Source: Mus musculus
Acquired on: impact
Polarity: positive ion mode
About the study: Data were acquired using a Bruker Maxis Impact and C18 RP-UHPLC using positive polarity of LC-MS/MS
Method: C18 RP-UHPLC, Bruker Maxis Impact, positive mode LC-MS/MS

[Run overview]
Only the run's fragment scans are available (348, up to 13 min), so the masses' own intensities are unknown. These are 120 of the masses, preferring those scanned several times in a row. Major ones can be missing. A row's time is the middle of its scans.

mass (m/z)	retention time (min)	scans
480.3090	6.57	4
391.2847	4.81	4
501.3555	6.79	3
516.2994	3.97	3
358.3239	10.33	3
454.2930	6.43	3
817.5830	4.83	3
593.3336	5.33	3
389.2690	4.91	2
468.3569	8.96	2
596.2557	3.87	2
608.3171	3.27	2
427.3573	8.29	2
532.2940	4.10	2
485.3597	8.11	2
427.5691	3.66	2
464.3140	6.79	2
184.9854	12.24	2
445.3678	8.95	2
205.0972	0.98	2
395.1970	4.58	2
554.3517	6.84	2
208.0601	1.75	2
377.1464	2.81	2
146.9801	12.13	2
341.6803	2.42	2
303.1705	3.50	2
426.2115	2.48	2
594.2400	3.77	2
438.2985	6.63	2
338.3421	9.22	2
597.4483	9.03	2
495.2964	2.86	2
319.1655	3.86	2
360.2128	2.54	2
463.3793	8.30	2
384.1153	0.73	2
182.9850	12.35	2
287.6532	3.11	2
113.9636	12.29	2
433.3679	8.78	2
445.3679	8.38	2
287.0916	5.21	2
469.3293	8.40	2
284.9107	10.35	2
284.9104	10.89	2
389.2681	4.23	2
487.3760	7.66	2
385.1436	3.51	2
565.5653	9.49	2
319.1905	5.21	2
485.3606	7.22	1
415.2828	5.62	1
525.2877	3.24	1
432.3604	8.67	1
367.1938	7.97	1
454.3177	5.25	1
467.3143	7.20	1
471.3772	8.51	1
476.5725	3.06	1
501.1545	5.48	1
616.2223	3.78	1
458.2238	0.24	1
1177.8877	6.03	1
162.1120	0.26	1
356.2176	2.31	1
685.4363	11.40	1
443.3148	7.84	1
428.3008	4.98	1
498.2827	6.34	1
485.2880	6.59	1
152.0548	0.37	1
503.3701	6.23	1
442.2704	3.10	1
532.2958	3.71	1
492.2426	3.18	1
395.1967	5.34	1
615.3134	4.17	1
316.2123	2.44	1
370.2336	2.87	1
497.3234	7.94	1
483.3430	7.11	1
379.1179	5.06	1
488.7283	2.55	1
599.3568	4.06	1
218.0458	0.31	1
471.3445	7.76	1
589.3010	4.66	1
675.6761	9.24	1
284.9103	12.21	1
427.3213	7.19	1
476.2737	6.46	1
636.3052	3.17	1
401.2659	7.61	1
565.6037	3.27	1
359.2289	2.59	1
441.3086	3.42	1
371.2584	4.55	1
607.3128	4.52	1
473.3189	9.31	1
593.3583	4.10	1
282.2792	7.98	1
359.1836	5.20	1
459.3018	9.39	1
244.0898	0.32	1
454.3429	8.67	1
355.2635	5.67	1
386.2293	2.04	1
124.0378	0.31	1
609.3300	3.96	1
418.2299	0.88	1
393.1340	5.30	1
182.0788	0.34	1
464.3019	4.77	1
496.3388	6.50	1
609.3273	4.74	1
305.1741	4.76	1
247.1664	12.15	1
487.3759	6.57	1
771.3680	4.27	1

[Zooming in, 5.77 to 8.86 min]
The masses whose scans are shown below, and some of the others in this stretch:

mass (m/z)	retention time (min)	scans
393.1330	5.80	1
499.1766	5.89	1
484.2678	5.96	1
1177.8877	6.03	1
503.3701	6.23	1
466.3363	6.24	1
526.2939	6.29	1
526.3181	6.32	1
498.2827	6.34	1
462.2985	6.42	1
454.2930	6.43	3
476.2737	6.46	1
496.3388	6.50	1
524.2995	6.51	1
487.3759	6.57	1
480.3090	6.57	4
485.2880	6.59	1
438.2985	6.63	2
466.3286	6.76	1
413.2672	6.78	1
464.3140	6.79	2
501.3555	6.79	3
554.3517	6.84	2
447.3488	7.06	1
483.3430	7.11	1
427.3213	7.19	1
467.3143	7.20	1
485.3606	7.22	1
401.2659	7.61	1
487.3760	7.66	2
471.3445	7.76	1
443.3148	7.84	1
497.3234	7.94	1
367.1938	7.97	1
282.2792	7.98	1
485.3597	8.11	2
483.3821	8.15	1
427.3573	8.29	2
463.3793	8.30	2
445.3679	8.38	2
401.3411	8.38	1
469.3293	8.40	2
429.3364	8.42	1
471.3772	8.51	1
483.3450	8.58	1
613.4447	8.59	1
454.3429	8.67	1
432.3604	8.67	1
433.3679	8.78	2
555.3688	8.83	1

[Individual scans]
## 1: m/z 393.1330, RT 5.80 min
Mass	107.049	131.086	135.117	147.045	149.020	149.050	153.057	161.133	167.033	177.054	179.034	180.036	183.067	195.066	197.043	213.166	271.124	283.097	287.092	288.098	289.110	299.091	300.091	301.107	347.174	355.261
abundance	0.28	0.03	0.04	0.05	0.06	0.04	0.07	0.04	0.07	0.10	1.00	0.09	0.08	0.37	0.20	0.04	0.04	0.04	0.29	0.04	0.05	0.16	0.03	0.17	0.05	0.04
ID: C23H21O6+; most likely C23H20O6 as [M+H]+. No structure assigned. (p = 0.92). Likely class: Diarylheptanoids.
Possible structures for C23H20O6 [M+H]+ (probability): COc1cc(O)c(Cc2ccccc2O)c(O)c1C(=O)C=Cc1ccc(O)cc1 (0.17); methylphelligrin A, COc1cc2c(c(O)c1Cc1ccccc1O)C(=O)CC(c1ccc(O)cc1)O2 (0.14); Methylphelligrin B, COc1cc(O)c2c(c1Cc1ccccc1O)OC(c1ccc(O)cc1)CC2=O (0.11); COc1cc(O)c(Cc2ccccc2O)c2c1C(=O)CC(c1ccc(O)cc1)O2 (in silico) (0.10); other (0.48)
Annotated peaks: 301.107 C17H17O5+ loss of C6H4O; 299.091 C17H15O5+ loss of C6H6O; 287.092 C16H15O5+ loss of C7H6O; 283.097 C17H15O4+ loss of C6H6O2; 195.066 C10H11O4+ loss of C13H10O2; 179.034 C9H7O4+; 177.054 C10H9O3+; 167.033 C8H7O4+; 147.045 C9H7O2+; 107.049 C7H7O+

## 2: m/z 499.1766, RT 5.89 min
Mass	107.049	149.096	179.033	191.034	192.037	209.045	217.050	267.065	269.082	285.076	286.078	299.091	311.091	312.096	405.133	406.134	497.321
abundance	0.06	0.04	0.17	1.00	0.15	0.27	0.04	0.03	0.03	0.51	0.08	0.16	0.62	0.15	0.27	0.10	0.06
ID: Low-mass fragments fit 107.049 C7H7O+. No formula scored well. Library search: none.

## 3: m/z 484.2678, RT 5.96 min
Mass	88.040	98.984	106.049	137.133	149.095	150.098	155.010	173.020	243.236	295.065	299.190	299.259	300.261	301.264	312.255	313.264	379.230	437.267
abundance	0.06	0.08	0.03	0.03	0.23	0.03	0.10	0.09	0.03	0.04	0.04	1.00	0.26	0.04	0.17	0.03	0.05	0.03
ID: The ion is C21H43NO9P+. This scan alone may not settle the call.

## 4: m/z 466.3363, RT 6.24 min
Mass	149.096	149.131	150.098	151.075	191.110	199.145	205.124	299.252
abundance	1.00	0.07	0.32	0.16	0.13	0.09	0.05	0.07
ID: Best ion formula, uncertain: C27H48NO3S+. (p = 0.89). Likely class: Steroids and steroid derivatives. This scan alone may not settle the call.
Annotated peaks: 191.110 C9H19O2S+; 151.075 C9H11O2+; 149.096 C10H13O+

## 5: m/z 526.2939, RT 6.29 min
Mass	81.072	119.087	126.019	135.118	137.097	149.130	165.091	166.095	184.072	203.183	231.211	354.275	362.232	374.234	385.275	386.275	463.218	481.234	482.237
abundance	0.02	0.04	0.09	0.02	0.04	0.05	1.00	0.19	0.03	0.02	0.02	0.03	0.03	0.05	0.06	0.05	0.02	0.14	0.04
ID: Best ion formula, uncertain: C27H45NO7P+. This scan alone may not settle the call. (p = 0.87).
Annotated peaks: 481.234 C25H38O7P+ loss of C2H7N; 385.275 C25H37O3+ loss of C2H8NO4P; 374.234 C22H32NO4+ loss of C5H13O3P; 165.091 C10H13O2+; 126.019 C5H4NO3+

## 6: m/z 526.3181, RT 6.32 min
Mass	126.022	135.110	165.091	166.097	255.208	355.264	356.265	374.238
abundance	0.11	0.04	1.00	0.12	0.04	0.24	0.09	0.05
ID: C28H48NO6S+; most likely C28H47NO6S as [M+H]+. No structure assigned. (p = 0.86).
Possible structures for C28H47NO6S [M+H]+ (probability): Cc1c(C)c2c(c(C)c1O)CCC(C)(CCCC(C)CCCC(C)CCC(=O)NCCS(=O)(=O)O)O2 (in silico) (0.17); other (0.83)
Annotated peaks: 165.091 C10H13O2+; 126.022 C2H8NO3S+

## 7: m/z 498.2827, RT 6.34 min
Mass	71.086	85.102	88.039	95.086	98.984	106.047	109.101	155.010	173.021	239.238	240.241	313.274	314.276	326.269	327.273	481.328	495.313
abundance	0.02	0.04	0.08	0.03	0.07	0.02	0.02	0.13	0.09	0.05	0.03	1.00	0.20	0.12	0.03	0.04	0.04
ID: Probably LPS 16:0, C22H44NO9P, as [M+H]+. (p = 0.76).
Annotated peaks: 326.269 C19H36NO3+ loss of C3H9O6P; 313.274 C19H37O3+ loss of C3H8NO6P; 173.021 C3H10O6P+; 155.010 C3H8O5P+; 98.984 H4O4P+; 88.039 C3H6NO2+

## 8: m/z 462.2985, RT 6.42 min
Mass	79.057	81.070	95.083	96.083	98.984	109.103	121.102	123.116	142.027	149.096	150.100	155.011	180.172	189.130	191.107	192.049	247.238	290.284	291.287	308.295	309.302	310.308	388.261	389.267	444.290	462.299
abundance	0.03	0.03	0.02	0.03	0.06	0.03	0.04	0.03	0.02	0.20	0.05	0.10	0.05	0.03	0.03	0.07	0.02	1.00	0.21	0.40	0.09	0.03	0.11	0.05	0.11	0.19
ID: Probably LPE O-18:3, C23H44NO6P, as [M+H]+. (p = 0.87).
Annotated peaks: 462.299 precursor; 388.261 C20H39NO4P+ loss of C3H6O2; 308.295 C20H38NO+ loss of C3H7O5P; 290.284 C20H36N+ loss of C3H9O6P; 155.011 C3H8O5P+; 149.096 C10H13O+; 98.984 H4O4P+

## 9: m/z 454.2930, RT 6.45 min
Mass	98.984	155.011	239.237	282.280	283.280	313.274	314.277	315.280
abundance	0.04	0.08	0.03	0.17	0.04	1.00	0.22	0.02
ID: Lipid: LPE 16:0 (C21H44NO7P, [M+H]+).
Annotated peaks: 313.274 C19H37O3+ loss of C2H8NO4P; 282.280 C18H36NO+ loss of C3H9O6P; 155.011 C3H8O5P+

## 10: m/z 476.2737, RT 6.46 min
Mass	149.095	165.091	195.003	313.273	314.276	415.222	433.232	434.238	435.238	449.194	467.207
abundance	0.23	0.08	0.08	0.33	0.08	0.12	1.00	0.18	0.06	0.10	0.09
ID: Comes out with scan 9, and together they fit one molecule, C21H44NO7P, as [M+H]+ there and [M+Na]+ here. Probably LPE 16:0, C21H44NO7P, as [M+Na]+. (p = 0.88).
Annotated peaks: 433.232 C19H39NaO7P+ loss of C2H5N; 415.222 C19H37NaO6P+ loss of C2H7NO; 313.273 C19H37O3+ loss of C2H7NNaO4P; 195.003 C3H9NaO6P+; 165.091 C10H13O2+; 149.095 C10H13O+

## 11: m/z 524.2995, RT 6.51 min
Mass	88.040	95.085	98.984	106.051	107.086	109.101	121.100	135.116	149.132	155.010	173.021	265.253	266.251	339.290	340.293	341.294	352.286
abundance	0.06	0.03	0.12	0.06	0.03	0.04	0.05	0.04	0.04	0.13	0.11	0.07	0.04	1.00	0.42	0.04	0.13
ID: Tentatively the lipid LPS 18:1 (C24H46NO9P, [M+H]+). (p = 0.66).
Annotated peaks: 352.286 C21H38NO3+ loss of C3H9O6P; 339.290 C21H39O3+ loss of C3H8NO6P; 265.253 C18H33O+; 173.021 C3H10O6P+; 155.010 C3H8O5P+; 98.984 H4O4P+

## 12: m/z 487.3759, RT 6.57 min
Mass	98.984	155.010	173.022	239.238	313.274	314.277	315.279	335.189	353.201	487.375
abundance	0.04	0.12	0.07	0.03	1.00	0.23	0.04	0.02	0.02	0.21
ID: C29H52NaO4+; most likely C29H52O4 as [M+Na]+. No structure assigned. This ion alone may not settle the call. (p = 0.72).
Annotated peaks: 487.375 precursor; 313.274 C19H37O3+ loss of C10H15NaO

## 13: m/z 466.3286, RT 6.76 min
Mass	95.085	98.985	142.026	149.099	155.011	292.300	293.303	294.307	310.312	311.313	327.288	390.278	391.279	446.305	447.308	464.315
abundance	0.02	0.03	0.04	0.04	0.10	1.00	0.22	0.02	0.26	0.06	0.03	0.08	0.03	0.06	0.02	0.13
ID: Probably LPE O-18:1, C23H48NO6P, as [M+H]+. (p = 0.89).
Annotated peaks: 390.278 C20H41NO4P+ loss of C3H8O2; 310.312 C20H40NO+ loss of C3H9O5P; 292.300 C20H38N+; 155.011 C3H8O5P+; 142.026 C2H9NO4P+

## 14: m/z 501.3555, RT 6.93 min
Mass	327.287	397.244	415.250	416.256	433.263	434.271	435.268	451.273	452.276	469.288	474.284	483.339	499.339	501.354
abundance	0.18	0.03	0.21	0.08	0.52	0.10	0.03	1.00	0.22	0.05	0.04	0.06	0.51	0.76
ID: Best ion formula, uncertain: C29H50NaO5+. This ion alone may not settle the call. Some main peaks are unassigned, so the spectrum may be mixed.

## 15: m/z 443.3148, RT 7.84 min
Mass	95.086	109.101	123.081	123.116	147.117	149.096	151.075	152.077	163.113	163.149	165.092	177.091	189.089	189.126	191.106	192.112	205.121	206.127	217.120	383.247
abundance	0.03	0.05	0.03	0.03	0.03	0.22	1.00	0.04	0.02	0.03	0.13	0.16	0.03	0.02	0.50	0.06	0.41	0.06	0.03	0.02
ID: [M+H]+ of C28H42O4; a weak lead is CC(=CCCC1(C)CCc2c(C)c(O)cc(C)c2O1)CCC=C(C)CCCC(C)C(=O)O or something close to it. (p = 0.52). Likely class: Prenol lipids.
Possible structures for C28H42O4 [M+H]+ (probability): CC(=CCCC1(C)CCc2c(C)c(O)cc(C)c2O1)CCC=C(C)CCCC(C)C(=O)O (0.08); COc1cc(C)c2c(c1)CCC(C)(CCC=C(C)CCC=C(C)CCCC(C)C(=O)O)O2 (0.08); CC(=CCCC1(C)CCc2cc(O)c(C)c(C)c2O1)CCC=C(C)CCCC(C)C(=O)O (in silico) (0.07); COC(=O)C(C)CCCC(C)=CCCC(C)=CCCC1(C)CCc2cc(O)cc(C)c2O1 (0.04); other (0.73)
Annotated peaks: 191.106 C12H15O2+; 177.091 C11H13O2+; 151.075 C9H11O2+; 149.096 C10H13O+; 109.101 C8H13+

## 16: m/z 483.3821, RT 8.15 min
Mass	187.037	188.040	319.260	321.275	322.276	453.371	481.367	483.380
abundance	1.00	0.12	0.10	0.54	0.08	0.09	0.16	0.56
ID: Best ion formula, uncertain: C30H52NaO3+. This scan alone may not settle the call. (p = 0.67).
Annotated peaks: 483.380 precursor; 453.371 C29H50NaO2+ loss of CH2O; 321.275 C19H38NaO2+ loss of C11H14O; 319.260 C19H36NaO2+ loss of C11H16O; 187.037 C9H8NaO3+

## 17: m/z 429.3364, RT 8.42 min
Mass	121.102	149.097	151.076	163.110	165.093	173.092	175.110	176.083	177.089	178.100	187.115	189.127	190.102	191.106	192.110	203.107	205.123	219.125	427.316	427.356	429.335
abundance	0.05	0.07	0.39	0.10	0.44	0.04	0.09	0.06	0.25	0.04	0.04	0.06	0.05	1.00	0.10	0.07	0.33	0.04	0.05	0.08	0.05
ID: The ion is C28H45O3+. This scan alone may not settle the call. (p = 0.97).
Possible structures (probability): 13'-Carboxy-gamma-tocopherol, Cc1c(O)cc2c(c1C)OC(C)(CCCC(C)CCCC(C)CCCC(C)C(=O)O)CC2 as [M+H-H2O]+ (0.13); CC(C)=CCCC(C)=CCCC(C)=CCCC(C)(O)CCc1cc(O)c(C)c(C)c1O as [M+H]+ (0.04); CC(C)=CCCC(C)=CCCC(C)=CCCC(C)(O)CCc1c(C)c(O)cc(C)c1O as [M+H]+ (0.04); other (0.79)
Annotated peaks: 429.335 precursor; 205.123 C13H17O2+; 203.107 C13H15O2+; 191.106 C12H15O2+; 189.127 C13H17O+; 151.076 C9H11O2+; 149.097 C10H13O+; 121.102 C9H13+

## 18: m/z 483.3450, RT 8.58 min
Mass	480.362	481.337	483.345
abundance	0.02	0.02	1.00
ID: Best ion formula, uncertain: C29H48NaO4+. This ion alone may not settle the call.

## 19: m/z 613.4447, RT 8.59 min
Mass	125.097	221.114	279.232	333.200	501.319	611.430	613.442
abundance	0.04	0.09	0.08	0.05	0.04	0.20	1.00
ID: Best ion formula, uncertain: C36H62NaO6+.

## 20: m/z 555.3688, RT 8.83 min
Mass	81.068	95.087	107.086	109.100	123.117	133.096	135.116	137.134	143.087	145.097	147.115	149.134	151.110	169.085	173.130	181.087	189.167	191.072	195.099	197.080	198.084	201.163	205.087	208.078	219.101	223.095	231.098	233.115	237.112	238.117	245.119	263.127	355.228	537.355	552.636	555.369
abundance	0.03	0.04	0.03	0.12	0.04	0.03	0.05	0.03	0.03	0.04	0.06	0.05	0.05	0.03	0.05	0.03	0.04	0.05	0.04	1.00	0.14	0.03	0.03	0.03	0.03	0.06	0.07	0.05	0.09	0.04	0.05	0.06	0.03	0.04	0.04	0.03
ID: The ion is C34H51O6+. This scan alone may not settle the call. (p = 0.92).
Annotated peaks: 555.369 precursor; 263.127 C15H19O4+; 237.112 C13H17O4+; 197.080 C10H13O4+; 123.117 C9H15+

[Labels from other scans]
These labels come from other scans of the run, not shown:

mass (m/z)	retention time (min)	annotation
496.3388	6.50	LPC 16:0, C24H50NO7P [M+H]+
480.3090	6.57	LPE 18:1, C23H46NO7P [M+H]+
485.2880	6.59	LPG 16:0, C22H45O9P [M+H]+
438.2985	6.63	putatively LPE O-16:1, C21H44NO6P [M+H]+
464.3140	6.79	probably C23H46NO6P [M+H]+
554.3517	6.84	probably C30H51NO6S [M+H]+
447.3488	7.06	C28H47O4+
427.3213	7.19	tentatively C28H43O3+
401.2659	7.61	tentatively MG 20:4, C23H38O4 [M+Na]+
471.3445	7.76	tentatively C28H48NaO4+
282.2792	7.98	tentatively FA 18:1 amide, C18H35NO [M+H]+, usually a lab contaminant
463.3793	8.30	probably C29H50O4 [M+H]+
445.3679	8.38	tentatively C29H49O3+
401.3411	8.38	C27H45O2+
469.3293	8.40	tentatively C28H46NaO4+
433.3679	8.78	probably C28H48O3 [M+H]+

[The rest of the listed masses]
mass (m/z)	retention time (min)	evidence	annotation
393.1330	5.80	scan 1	probably C23H20O6 [M+H]+
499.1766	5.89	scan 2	unlabelled
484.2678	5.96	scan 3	probably C21H43NO9P+
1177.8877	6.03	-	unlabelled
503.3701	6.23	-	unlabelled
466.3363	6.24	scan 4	tentatively C27H48NO3S+
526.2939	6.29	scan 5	tentatively C27H45NO7P+
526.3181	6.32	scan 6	probably C28H47NO6S [M+H]+
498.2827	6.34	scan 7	likely LPS 16:0, C22H44NO9P [M+H]+
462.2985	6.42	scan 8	likely LPE O-18:3, C23H44NO6P [M+H]+
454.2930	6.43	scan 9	LPE 16:0, C21H44NO7P [M+H]+
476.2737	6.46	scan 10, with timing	probably [M+Na]+ of the molecule that gives 454.2930 (LPE 16:0)
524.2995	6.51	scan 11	tentatively LPS 18:1, C24H46NO9P [M+H]+
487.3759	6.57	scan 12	probably C29H52O4 [M+Na]+
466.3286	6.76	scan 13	likely LPE O-18:1, C23H48NO6P [M+H]+
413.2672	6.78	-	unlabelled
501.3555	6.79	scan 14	tentatively C29H50NaO5+ (the spectrum may be mixed)
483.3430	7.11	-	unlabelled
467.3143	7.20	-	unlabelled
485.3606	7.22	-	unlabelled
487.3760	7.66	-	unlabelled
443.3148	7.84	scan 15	tentatively CC(=CCCC1(C)CCc2c(C)c(O)cc(C)c2O1)CCC=C(C)CCCC(C)C(=O)O or an isomer, C28H42O4 [M+H]+
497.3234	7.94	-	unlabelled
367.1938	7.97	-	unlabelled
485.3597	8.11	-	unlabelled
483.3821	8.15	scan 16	tentatively C30H52NaO3+
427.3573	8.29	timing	probably [M+H-2H2O]+ of the molecule that gives 463.3793 (C29H50O4)
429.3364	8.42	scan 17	probably C28H45O3+
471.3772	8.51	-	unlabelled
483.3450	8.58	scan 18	tentatively C29H48NaO4+
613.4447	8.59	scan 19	tentatively C36H62NaO6+
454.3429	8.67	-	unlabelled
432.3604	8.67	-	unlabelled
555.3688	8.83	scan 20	probably C34H51O6+

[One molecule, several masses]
- At 6.43 min, 2 masses probably come from one molecule, LPE 16:0 (C21H44NO7P): 454.2930 [M+H]+ and 476.2737 [M+Na]+.
- At 8.30 min, 2 masses probably come from one molecule, C29H50O4: 463.3793 [M+H]+ and 427.3573 [M+H-2H2O]+.